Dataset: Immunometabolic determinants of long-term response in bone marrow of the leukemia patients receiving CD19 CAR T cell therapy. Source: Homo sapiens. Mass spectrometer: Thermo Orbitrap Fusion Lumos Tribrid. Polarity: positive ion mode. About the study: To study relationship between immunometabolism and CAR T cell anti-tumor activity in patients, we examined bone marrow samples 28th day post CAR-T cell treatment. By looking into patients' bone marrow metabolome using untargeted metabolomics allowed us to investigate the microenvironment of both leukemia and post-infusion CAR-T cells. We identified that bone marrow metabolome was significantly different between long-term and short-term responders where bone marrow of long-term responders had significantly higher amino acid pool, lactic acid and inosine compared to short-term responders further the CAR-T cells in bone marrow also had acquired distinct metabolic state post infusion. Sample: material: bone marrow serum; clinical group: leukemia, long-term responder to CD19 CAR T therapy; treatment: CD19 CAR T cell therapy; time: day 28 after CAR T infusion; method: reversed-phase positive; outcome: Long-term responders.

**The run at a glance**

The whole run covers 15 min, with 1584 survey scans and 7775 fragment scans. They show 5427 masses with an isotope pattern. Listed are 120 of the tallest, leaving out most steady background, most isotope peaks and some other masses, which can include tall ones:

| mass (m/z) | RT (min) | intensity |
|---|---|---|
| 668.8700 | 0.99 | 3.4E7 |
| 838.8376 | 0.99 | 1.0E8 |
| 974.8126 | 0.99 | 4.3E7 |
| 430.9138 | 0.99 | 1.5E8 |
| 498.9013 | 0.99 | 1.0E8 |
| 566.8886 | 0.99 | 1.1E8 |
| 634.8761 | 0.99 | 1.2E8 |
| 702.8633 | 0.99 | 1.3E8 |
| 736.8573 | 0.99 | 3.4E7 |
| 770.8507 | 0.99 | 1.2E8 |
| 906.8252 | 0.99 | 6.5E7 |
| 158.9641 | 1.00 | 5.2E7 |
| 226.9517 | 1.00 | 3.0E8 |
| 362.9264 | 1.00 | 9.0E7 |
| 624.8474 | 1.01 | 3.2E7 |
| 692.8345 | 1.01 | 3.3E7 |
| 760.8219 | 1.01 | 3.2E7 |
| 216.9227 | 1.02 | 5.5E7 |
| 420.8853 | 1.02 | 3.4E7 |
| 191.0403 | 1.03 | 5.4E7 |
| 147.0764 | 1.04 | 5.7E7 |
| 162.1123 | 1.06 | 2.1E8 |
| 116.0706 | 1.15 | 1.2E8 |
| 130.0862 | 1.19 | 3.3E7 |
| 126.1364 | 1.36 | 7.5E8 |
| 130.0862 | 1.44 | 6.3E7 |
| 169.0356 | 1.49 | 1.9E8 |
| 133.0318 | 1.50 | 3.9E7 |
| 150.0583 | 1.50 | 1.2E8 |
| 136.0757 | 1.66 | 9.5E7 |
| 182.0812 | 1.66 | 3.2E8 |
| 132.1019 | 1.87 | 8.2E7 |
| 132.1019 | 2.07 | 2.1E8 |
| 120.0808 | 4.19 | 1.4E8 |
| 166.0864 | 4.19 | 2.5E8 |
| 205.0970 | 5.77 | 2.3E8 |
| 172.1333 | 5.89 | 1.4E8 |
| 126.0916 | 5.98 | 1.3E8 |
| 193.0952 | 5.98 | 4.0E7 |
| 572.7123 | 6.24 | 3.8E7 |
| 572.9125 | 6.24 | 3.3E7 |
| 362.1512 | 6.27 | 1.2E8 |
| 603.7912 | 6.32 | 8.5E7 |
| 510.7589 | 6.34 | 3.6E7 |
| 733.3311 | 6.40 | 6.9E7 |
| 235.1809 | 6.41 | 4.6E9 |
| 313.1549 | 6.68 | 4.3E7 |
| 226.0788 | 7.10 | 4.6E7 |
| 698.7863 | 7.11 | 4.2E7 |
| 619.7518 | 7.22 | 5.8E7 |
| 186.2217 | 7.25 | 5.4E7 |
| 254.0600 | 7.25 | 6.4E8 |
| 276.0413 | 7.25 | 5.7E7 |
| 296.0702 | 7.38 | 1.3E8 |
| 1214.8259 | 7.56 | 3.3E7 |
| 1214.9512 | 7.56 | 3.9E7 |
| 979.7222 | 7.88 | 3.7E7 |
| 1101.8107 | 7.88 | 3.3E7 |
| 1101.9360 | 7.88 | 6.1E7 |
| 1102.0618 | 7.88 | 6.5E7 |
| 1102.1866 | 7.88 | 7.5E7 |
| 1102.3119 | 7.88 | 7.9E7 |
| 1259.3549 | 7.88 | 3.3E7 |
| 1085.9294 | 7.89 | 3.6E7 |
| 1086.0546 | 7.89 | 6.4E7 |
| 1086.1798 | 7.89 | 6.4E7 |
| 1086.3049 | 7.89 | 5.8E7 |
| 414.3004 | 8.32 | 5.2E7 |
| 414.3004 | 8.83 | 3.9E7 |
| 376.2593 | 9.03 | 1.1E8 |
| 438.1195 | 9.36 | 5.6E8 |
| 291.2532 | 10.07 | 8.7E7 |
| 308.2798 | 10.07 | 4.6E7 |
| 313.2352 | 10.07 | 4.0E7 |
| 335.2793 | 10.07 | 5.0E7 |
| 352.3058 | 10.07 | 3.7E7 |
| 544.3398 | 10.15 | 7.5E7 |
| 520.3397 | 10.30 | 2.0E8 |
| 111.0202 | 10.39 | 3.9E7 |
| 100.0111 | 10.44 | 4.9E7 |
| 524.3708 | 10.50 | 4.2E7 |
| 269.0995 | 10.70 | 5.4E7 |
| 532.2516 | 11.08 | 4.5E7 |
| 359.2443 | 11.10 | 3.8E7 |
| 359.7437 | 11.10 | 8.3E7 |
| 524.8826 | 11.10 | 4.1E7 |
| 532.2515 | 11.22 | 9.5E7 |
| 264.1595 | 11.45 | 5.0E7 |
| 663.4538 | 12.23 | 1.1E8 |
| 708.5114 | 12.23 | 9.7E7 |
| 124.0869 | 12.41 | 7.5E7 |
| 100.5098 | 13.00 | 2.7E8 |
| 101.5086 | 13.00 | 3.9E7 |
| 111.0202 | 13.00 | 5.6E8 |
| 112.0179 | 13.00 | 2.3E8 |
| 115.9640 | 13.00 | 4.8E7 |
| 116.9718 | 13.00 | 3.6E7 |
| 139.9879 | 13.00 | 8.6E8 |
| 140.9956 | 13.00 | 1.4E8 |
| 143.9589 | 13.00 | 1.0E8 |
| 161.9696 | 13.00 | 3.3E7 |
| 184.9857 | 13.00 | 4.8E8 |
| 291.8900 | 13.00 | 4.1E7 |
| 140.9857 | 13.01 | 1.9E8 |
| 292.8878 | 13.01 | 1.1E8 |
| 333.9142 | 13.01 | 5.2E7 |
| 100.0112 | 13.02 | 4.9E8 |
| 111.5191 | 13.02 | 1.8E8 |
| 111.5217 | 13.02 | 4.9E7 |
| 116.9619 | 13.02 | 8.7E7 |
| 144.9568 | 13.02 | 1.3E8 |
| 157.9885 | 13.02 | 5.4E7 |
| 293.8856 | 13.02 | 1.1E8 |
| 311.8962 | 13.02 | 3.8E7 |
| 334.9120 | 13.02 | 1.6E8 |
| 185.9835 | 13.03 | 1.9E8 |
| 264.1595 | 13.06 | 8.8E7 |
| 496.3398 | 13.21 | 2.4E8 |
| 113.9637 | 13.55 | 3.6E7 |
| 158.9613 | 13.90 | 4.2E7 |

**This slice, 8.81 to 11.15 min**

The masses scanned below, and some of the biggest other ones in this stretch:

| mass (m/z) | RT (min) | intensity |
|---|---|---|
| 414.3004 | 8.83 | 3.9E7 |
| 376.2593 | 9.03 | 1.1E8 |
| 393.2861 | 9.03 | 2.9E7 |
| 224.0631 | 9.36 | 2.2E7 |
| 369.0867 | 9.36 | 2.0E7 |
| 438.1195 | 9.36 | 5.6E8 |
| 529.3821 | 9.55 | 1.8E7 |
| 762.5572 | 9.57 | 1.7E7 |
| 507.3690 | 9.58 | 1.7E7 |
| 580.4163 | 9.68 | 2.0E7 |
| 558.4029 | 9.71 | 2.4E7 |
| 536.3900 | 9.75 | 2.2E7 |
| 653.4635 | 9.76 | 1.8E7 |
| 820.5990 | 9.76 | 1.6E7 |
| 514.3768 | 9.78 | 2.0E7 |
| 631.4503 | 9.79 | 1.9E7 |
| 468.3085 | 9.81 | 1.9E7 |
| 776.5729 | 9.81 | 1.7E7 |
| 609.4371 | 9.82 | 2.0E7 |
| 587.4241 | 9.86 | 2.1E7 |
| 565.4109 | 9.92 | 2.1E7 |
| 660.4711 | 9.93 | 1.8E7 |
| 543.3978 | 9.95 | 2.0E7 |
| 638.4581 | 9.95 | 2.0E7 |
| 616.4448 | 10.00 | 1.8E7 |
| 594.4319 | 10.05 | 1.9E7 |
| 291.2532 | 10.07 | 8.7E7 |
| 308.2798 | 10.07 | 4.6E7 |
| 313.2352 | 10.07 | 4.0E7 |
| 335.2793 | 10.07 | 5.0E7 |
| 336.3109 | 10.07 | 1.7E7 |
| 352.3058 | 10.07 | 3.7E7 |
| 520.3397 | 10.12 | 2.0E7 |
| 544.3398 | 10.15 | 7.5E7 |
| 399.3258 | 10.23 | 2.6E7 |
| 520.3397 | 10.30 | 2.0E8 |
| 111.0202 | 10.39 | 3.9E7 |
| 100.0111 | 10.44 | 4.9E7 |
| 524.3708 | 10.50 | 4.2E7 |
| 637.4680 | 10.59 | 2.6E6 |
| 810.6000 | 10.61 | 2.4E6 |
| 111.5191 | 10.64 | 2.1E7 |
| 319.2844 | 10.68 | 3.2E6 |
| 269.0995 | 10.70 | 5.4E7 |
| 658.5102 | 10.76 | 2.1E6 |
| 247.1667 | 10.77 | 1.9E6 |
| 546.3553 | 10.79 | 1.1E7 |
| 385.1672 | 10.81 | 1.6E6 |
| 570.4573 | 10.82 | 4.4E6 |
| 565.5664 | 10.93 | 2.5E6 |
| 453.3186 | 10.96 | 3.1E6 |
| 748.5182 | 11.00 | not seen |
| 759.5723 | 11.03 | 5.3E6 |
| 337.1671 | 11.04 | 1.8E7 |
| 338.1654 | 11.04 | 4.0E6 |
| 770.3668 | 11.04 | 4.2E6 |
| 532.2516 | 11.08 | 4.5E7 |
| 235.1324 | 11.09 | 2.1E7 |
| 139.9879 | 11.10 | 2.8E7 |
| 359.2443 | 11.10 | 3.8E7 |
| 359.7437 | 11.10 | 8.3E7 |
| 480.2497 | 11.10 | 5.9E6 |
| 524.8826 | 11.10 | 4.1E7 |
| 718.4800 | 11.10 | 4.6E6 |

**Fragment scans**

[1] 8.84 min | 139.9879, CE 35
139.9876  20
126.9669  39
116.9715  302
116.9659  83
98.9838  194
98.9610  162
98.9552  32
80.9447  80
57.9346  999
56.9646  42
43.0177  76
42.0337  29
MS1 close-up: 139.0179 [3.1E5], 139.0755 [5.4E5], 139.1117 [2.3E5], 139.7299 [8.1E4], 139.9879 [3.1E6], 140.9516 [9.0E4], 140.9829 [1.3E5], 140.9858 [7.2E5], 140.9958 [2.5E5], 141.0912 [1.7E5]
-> Likely inorganic or metal-containing ion.

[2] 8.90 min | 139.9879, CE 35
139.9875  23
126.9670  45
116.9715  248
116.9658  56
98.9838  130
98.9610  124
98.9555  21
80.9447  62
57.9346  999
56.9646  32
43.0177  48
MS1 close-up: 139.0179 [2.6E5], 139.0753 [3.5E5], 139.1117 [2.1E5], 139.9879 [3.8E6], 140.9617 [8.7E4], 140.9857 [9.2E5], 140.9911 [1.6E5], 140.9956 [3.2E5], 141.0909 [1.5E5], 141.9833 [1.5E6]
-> Likely inorganic or metal-containing ion.

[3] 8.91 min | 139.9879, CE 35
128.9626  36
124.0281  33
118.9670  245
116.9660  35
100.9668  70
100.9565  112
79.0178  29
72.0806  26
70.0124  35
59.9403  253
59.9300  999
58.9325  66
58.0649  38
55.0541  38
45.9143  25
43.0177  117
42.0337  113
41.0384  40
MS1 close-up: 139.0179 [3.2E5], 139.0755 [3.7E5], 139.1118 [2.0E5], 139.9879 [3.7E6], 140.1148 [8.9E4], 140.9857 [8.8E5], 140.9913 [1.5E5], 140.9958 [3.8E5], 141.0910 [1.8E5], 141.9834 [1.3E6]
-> Likely inorganic or metal-containing ion.

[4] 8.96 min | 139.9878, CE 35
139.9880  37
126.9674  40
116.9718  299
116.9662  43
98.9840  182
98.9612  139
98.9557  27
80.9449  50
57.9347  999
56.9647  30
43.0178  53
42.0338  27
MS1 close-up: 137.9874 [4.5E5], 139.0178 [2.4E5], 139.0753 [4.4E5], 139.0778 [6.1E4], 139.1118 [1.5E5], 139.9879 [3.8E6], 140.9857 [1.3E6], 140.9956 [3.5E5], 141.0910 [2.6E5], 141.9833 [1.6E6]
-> Likely inorganic or metal-containing ion.

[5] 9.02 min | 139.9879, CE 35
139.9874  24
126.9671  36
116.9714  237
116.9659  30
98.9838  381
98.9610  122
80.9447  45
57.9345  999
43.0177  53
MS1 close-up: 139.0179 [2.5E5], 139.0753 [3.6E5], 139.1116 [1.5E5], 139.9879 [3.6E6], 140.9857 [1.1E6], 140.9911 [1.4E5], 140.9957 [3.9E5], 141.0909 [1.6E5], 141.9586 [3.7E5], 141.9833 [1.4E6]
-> Likely inorganic or metal-containing ion. A better scan would help confirm this.

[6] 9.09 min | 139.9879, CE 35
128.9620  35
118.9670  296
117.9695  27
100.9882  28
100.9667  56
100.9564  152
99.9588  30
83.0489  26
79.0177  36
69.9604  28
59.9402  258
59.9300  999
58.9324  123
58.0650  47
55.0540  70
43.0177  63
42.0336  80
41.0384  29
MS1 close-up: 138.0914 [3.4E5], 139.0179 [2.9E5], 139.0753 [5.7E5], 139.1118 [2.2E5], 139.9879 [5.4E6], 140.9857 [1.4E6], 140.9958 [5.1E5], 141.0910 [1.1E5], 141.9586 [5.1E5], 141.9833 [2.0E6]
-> Likely inorganic or metal-containing ion.

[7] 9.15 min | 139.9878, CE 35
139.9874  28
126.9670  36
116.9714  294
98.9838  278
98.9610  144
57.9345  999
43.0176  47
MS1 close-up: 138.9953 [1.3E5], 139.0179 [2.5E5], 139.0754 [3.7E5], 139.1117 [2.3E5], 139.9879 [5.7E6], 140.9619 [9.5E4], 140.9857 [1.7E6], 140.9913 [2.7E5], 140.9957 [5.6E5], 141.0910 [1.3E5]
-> Likely inorganic or metal-containing ion.

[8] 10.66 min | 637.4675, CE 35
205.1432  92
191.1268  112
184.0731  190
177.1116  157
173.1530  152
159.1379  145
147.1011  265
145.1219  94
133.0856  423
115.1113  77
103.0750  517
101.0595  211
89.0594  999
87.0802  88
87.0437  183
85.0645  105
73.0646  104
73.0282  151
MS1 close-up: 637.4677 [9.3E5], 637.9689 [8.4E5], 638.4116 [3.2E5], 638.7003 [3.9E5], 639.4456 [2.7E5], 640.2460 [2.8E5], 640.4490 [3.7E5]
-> Tentative formulas, best first: C37H65O8+ 0.88. Top candidate: [M+H]+ of C37H64O8. Under C37H65O8+: peaks explained: 205.1432 C10H21O4+, 191.1268 C9H19O4+, 173.1530 C10H21O2+, 159.1379 C9H19O2+, 147.1011 C7H15O3+, 145.1219 C8H17O2+, 115.1113 C7H15O+, 103.0750 C5H11O2+, 101.0595 C5H9O2+, 87.0802 C5H11O+, 87.0437 C4H7O2+, 85.0645 C5H9O+, 73.0646 C4H9O+, 73.0282 C3H5O2+.

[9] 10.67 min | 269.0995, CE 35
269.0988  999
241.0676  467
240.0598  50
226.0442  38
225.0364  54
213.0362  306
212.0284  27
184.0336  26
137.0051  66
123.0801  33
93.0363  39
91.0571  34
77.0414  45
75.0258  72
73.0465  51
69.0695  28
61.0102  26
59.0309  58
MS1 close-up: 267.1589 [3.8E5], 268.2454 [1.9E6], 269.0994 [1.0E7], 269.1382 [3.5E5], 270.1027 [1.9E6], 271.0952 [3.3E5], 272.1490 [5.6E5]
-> [M+H]+ of C17H16OS. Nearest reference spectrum 2,4-Diethyl-thioxanthen-9-one, CCc1cc(CC)c2sc3ccccc3c(=O)c2c1; the fit is partial, so an isomer is as likely.
Fragment ions:
- 269.0988 precursor
- 241.0676 C15H13OS+ (C2H4 lost)
- 240.0598 C15H12OS+•
- 225.0364 C14H9OS+ (C3H8 lost)
- 213.0362 C13H9OS+ (C4H8 lost)
- 137.0051 C7H5OS+

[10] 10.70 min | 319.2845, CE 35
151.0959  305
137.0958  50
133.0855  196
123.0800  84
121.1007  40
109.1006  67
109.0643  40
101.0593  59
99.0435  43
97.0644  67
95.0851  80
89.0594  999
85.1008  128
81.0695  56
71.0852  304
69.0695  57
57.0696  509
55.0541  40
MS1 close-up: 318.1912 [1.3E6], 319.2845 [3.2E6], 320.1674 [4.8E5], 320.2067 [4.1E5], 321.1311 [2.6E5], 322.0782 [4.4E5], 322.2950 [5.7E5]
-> C18H38O4, [M+H]+: Triethylene Glycol Monododecyl Ether or an isomer (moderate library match). CCCCCCCCCCCCOCCOCCOCCO Branching and double-bond position are not determined by this spectrum.
Fragment ions:
- 151.0959 C6H15O4+
- 85.1008 C6H13+
- 71.0852 C5H11+
- 57.0696 C4H9+

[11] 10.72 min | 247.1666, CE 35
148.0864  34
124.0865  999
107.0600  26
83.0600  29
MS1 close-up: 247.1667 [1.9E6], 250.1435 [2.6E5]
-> The ion is C12H19N6+.
Fragment ions:
- 124.0865 C6H10N3+

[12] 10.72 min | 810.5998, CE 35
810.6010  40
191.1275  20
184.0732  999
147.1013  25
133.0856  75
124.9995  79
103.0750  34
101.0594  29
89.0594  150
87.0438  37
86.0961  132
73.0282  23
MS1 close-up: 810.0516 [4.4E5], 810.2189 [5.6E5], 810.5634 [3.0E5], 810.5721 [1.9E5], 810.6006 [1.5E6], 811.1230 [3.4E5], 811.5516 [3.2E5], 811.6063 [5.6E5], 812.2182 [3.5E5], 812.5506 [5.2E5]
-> Ion C46H85NO8P+, likely [M+H]+ of C46H84NO8P; structure open. The spectrum may be mixed.
Fragment ions:
- 810.6010 precursor
- 184.0732 C5H15NO4P+
- 124.9995 C2H6O4P+
- 86.0961 C5H12N+

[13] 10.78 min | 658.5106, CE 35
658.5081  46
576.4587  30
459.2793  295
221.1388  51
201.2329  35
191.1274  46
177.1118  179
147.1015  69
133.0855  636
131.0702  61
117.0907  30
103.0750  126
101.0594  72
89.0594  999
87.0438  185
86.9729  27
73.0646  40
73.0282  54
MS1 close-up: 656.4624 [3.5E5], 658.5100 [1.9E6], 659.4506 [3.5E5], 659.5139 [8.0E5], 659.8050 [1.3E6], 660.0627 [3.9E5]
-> Ion C33H72NO11+, likely [M+NH4]+ of C33H68O11; structure open. Likely class: Organooxygen compounds.
Chance of each structure for C33H68O11 [M+NH4]+:
- C13-Alcohol-10-ethoxylate, CCCCCCCCCCCCCOCCOCCOCCOCCOCCOCCOCCOCCOCCOCCO 0.23
- CCCCCCCCCCCC(C)OCCOCCOCCOCCOCCOCCOCCOCCOCCOCCO 0.20
- CC(C)CCCCCCCCCCOCCOCCOCCOCCOCCOCCOCCOCCOCCOCCO 0.05
- not listed 0.52
Fragment ions:
- 658.5081 precursor
- 459.2793 C20H43O11+
- 191.1274 C9H19O4+
- 177.1118 C8H17O4+
- 147.1015 C7H15O3+
- 133.0855 C6H13O3+
- 131.0702 C6H11O3+
- 103.0750 C5H11O2+
- 101.0594 C5H9O2+
- 89.0594 C4H9O2+
- 87.0438 C4H7O2+
- 73.0646 C4H9O+
- 73.0282 C3H5O2+

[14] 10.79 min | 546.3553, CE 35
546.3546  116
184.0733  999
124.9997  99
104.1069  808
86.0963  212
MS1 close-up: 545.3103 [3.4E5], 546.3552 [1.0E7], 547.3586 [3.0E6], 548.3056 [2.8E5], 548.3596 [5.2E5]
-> Tentatively the lipid LPC 20:3 (C28H52NO7P, [M+H]+).
Fragment ions:
- 546.3546 precursor
- 184.0733 C5H15NO4P+
- 124.9997 C2H6O4P+
- 104.1069 C5H14NO+
- 86.0963 C5H12N+

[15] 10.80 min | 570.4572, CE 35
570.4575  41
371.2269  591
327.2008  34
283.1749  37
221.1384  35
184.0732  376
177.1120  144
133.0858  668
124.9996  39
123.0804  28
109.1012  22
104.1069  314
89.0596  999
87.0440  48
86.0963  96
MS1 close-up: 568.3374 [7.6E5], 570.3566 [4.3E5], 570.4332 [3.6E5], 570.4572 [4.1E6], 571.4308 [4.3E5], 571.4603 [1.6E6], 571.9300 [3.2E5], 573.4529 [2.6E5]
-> By mass alone: 133.0858 C6H13O3+, 104.1069 C5H14NO+, 89.0596 C4H9O2+, 86.0963 C5H12N+. Commonly read as 133.0858 (polyethylene glycol unit), 104.1069 (choline), 89.0596 (polyethylene glycol unit), though other structures fit.

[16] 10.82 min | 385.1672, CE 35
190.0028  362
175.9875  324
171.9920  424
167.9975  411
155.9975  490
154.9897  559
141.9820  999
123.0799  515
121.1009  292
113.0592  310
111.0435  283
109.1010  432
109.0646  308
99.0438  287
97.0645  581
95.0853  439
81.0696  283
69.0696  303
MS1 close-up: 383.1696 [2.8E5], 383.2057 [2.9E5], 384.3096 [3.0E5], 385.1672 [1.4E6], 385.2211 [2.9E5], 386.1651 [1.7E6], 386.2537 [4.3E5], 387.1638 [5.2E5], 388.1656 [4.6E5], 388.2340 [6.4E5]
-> By mass alone: 123.0799 C8H11O+, 121.1009 C9H13+, 113.0592 C6H9O2+, 111.0435 C6H7O2+, 109.1010 C8H13+, 109.0646 C7H9O+, 99.0438 C5H7O2+, 97.0645 C6H9O+, 95.0853 C7H11+, 81.0696 C6H9+, 69.0696 C5H9+.

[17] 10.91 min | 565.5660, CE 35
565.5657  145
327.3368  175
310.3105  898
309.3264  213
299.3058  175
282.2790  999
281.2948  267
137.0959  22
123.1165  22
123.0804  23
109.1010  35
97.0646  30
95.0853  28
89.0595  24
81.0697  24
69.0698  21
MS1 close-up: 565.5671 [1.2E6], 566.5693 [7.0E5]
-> Likely N-[2-(hexadecanoylamino)ethyl]octadecanamide, CCCCCCCCCCCCCCCCCC(=O)NCCNC(=O)CCCCCCCCCCCCCCC or a close isomer (C36H72N2O2, [M+H]+). Likely class: Fatty Acyls.
Fragment ions:
- 565.5657 precursor
- 327.3368 C20H43N2O+
- 309.3264 C20H41N2+
- 282.2790 C18H36NO+
- 281.2948 C18H37N2+

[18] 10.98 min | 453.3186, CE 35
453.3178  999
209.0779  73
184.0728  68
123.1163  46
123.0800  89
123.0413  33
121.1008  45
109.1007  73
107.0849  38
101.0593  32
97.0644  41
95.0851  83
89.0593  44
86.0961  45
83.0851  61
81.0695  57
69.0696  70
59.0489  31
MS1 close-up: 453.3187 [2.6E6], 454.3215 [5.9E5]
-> By mass alone: 123.1163 C9H15+, 123.0800 C8H11O+, 121.1008 C9H13+, 109.1007 C8H13+, 107.0849 C8H11+, 101.0593 C5H9O2+, 97.0644 C6H9O+, 95.0851 C7H11+, 89.0593 C4H9O2+, 86.0961 C5H12N+, 83.0851 C6H11+, 81.0695 C6H9+, 69.0696 C5H9+, 59.0489 C3H7O+. Commonly read as 89.0593 (polyethylene glycol unit), though other structures fit.

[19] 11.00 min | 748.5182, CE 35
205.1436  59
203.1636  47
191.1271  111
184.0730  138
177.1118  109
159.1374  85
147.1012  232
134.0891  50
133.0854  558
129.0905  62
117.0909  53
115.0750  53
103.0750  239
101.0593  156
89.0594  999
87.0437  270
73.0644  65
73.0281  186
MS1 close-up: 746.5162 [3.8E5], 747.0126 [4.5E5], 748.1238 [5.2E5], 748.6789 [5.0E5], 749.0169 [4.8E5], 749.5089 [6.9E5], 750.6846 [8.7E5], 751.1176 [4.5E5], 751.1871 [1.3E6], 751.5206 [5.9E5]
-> By mass alone: 159.1374 C9H19O2+, 147.1012 C7H15O3+, 133.0854 C6H13O3+, 129.0905 C7H13O2+, 117.0909 C6H13O2+, 115.0750 C6H11O2+, 103.0750 C5H11O2+, 101.0593 C5H9O2+, 89.0594 C4H9O2+, 87.0437 C4H7O2+, 73.0644 C4H9O+, 73.0281 C3H5O2+. Commonly read as 133.0854 (polyethylene glycol unit), 89.0594 (polyethylene glycol unit), though other structures fit.

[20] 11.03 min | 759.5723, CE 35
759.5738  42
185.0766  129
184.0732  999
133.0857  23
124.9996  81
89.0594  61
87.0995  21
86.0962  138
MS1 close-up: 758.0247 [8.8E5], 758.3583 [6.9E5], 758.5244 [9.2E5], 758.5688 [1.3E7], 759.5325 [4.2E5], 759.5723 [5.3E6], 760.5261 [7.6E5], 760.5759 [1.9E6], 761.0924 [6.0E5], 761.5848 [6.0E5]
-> Tentatively the lipid PC 34:2 (C42H80NO8P, [M+H]+). What was isolated is the M+1 isotope of that ion.

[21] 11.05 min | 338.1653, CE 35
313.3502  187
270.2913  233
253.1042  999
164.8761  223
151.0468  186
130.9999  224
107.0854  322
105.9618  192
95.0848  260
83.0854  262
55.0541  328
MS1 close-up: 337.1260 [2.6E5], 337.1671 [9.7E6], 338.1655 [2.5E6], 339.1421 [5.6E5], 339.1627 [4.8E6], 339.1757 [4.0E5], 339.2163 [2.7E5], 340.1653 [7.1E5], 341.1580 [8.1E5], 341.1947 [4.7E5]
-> By mass alone: 107.0854 C8H11+, 95.0848 C7H11+, 83.0854 C6H11+, 55.0541 C4H7+.

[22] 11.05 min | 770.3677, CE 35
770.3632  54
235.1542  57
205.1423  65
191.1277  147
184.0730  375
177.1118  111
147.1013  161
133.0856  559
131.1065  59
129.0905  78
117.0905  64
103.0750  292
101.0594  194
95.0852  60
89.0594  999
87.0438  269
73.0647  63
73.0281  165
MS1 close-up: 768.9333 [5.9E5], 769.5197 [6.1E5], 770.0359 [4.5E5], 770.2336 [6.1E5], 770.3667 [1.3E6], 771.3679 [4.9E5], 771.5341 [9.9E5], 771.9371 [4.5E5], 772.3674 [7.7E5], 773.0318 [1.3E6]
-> By mass alone: 147.1013 C7H15O3+, 133.0856 C6H13O3+, 131.1065 C7H15O2+, 129.0905 C7H13O2+, 117.0905 C6H13O2+, 103.0750 C5H11O2+, 101.0594 C5H9O2+, 95.0852 C7H11+, 89.0594 C4H9O2+, 87.0438 C4H7O2+, 73.0647 C4H9O+, 73.0281 C3H5O2+. Commonly read as 133.0856 (polyethylene glycol unit), 89.0594 (polyethylene glycol unit), though other structures fit.

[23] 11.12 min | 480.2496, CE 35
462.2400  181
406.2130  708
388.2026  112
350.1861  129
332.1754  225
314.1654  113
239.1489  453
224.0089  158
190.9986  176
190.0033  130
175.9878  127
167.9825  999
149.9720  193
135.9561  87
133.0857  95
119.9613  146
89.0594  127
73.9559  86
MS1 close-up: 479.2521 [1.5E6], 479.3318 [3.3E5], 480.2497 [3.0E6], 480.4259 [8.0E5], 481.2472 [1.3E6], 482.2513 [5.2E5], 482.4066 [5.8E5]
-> By mass alone: 133.0857 C6H13O3+, 89.0594 C4H9O2+.

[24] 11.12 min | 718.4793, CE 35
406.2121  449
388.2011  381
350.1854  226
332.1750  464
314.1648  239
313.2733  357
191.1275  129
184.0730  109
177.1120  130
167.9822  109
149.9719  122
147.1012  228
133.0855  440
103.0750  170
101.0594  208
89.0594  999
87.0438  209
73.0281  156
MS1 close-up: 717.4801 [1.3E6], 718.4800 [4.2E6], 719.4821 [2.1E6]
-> By mass alone: 147.1012 C7H15O3+, 133.0855 C6H13O3+, 103.0750 C5H11O2+, 101.0594 C5H9O2+, 89.0594 C4H9O2+, 87.0438 C4H7O2+, 73.0281 C3H5O2+. Commonly read as 133.0855 (polyethylene glycol unit), 89.0594 (polyethylene glycol unit), though other structures fit.

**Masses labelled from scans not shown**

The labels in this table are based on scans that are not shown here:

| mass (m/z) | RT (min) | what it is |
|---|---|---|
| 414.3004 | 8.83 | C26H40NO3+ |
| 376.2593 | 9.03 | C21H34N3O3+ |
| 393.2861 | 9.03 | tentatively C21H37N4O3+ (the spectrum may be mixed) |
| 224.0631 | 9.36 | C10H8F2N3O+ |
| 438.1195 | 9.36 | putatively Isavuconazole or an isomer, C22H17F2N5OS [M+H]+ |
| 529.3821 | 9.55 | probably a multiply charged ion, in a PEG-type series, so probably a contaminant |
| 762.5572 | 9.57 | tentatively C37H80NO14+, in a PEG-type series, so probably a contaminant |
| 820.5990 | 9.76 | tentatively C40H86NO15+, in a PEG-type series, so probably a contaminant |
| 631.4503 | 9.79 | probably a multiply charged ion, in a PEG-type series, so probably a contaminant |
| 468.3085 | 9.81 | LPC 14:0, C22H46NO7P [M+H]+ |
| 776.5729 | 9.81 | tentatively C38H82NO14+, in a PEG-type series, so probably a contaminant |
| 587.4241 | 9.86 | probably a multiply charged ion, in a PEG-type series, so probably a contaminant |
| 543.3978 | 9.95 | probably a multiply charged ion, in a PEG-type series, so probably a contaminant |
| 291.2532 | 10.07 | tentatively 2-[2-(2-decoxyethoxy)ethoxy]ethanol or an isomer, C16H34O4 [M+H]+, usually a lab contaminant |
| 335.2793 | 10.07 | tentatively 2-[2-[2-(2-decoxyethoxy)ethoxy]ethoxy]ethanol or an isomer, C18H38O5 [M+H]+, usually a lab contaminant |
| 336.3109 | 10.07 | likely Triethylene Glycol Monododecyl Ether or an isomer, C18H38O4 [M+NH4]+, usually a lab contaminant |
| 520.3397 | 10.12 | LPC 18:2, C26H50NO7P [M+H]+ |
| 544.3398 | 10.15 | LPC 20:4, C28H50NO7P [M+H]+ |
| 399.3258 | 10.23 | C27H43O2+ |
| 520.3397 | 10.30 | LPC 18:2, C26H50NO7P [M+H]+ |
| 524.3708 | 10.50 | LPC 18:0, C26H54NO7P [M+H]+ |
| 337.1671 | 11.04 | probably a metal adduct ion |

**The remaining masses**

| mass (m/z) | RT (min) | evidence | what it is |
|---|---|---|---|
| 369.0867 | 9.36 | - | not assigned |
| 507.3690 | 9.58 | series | likely a PEG-type polymer or detergent, in a series 44.026 Da apart in neutral mass |
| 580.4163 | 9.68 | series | likely a PEG-type polymer or detergent, in a series 44.026 Da apart in neutral mass |
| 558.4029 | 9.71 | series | likely a PEG-type polymer or detergent, in a series 44.026 Da apart in neutral mass |
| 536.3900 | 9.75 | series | likely a PEG-type polymer or detergent, in a series 44.026 Da apart in neutral mass |
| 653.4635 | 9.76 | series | likely a PEG-type polymer or detergent, in a series 44.026 Da apart in neutral mass |
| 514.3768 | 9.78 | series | likely a PEG-type polymer or detergent, in a series 44.026 Da apart in neutral mass |
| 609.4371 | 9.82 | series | likely a PEG-type polymer or detergent, in a series 44.026 Da apart in neutral mass |
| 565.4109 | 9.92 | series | likely a PEG-type polymer or detergent, in a series 44.026 Da apart in neutral mass |
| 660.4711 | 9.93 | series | likely a PEG-type polymer or detergent, in a series 44.026 Da apart in neutral mass |
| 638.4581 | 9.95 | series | likely a PEG-type polymer or detergent, in a series 44.026 Da apart in neutral mass |
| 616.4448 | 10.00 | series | likely a PEG-type polymer or detergent, in a series 44.026 Da apart in neutral mass |
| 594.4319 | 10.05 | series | likely a PEG-type polymer or detergent, in a series 44.026 Da apart in neutral mass |
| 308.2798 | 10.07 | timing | probably [M+NH4]+ of the molecule that gives 291.2532 (tentatively 2-[2-(2-decoxyethoxy)ethoxy]ethanol or an isomer), usually a lab contaminant |
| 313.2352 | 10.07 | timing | probably [M+Na]+ of the molecule that gives 291.2532 (tentatively 2-[2-(2-decoxyethoxy)ethoxy]ethanol or an isomer), usually a lab contaminant |
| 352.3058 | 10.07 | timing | probably [M+NH4]+ of the molecule that gives 335.2793 (C18H38O5), usually a lab contaminant |
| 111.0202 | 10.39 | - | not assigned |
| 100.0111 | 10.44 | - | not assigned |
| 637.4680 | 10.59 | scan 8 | not assigned |
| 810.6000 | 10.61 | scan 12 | probably C46H84NO8P [M+H]+ (the spectrum may be mixed) |
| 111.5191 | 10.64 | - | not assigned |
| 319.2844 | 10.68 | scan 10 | tentatively Triethylene Glycol Monododecyl Ether or an isomer, C18H38O4 [M+H]+, usually a lab contaminant |
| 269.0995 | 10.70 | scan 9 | tentatively 2,4-Diethyl-thioxanthen-9-one or an isomer, C17H16OS [M+H]+, usually a lab contaminant |
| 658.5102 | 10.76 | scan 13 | probably C33H68O11 [M+NH4]+ |
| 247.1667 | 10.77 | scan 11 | C12H19N6+ |
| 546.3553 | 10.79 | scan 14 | tentatively LPC 20:3, C28H52NO7P [M+H]+ |
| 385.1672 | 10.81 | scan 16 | not assigned |
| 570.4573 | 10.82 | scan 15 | not assigned |
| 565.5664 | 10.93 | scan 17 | likely N-[2-(hexadecanoylamino)ethyl]octadecanamide or an isomer, C36H72N2O2 [M+H]+, usually a lab contaminant |
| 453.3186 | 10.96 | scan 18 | not assigned |
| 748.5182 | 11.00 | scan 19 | not assigned |
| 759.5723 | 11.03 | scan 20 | perhaps an isotope peak of C42H81NO8P+ |
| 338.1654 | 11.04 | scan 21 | not assigned |
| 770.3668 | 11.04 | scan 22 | not assigned |
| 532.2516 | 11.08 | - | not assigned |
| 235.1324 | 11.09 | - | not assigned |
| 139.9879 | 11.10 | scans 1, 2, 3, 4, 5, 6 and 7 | probably an inorganic or metal-containing ion |
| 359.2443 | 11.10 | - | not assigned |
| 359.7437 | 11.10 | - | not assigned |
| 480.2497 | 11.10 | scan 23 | not assigned |
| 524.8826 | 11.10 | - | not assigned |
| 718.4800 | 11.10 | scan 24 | not assigned |

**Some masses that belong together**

- At 10.07 min, 3 masses probably come from one molecule, tentatively 2-[2-(2-decoxyethoxy)ethoxy]ethanol or an isomer (C16H34O4), usually a lab contaminant: 291.2532 [M+H]+, 313.2352 [M+Na]+ and 308.2798 [M+NH4]+.
- At 10.07 min, 2 masses probably come from one molecule, tentatively 2-[2-[2-(2-decoxyethoxy)ethoxy]ethoxy]ethanol or an isomer (C18H38O5), usually a lab contaminant: 335.2793 [M+H]+ and 352.3058 [M+NH4]+.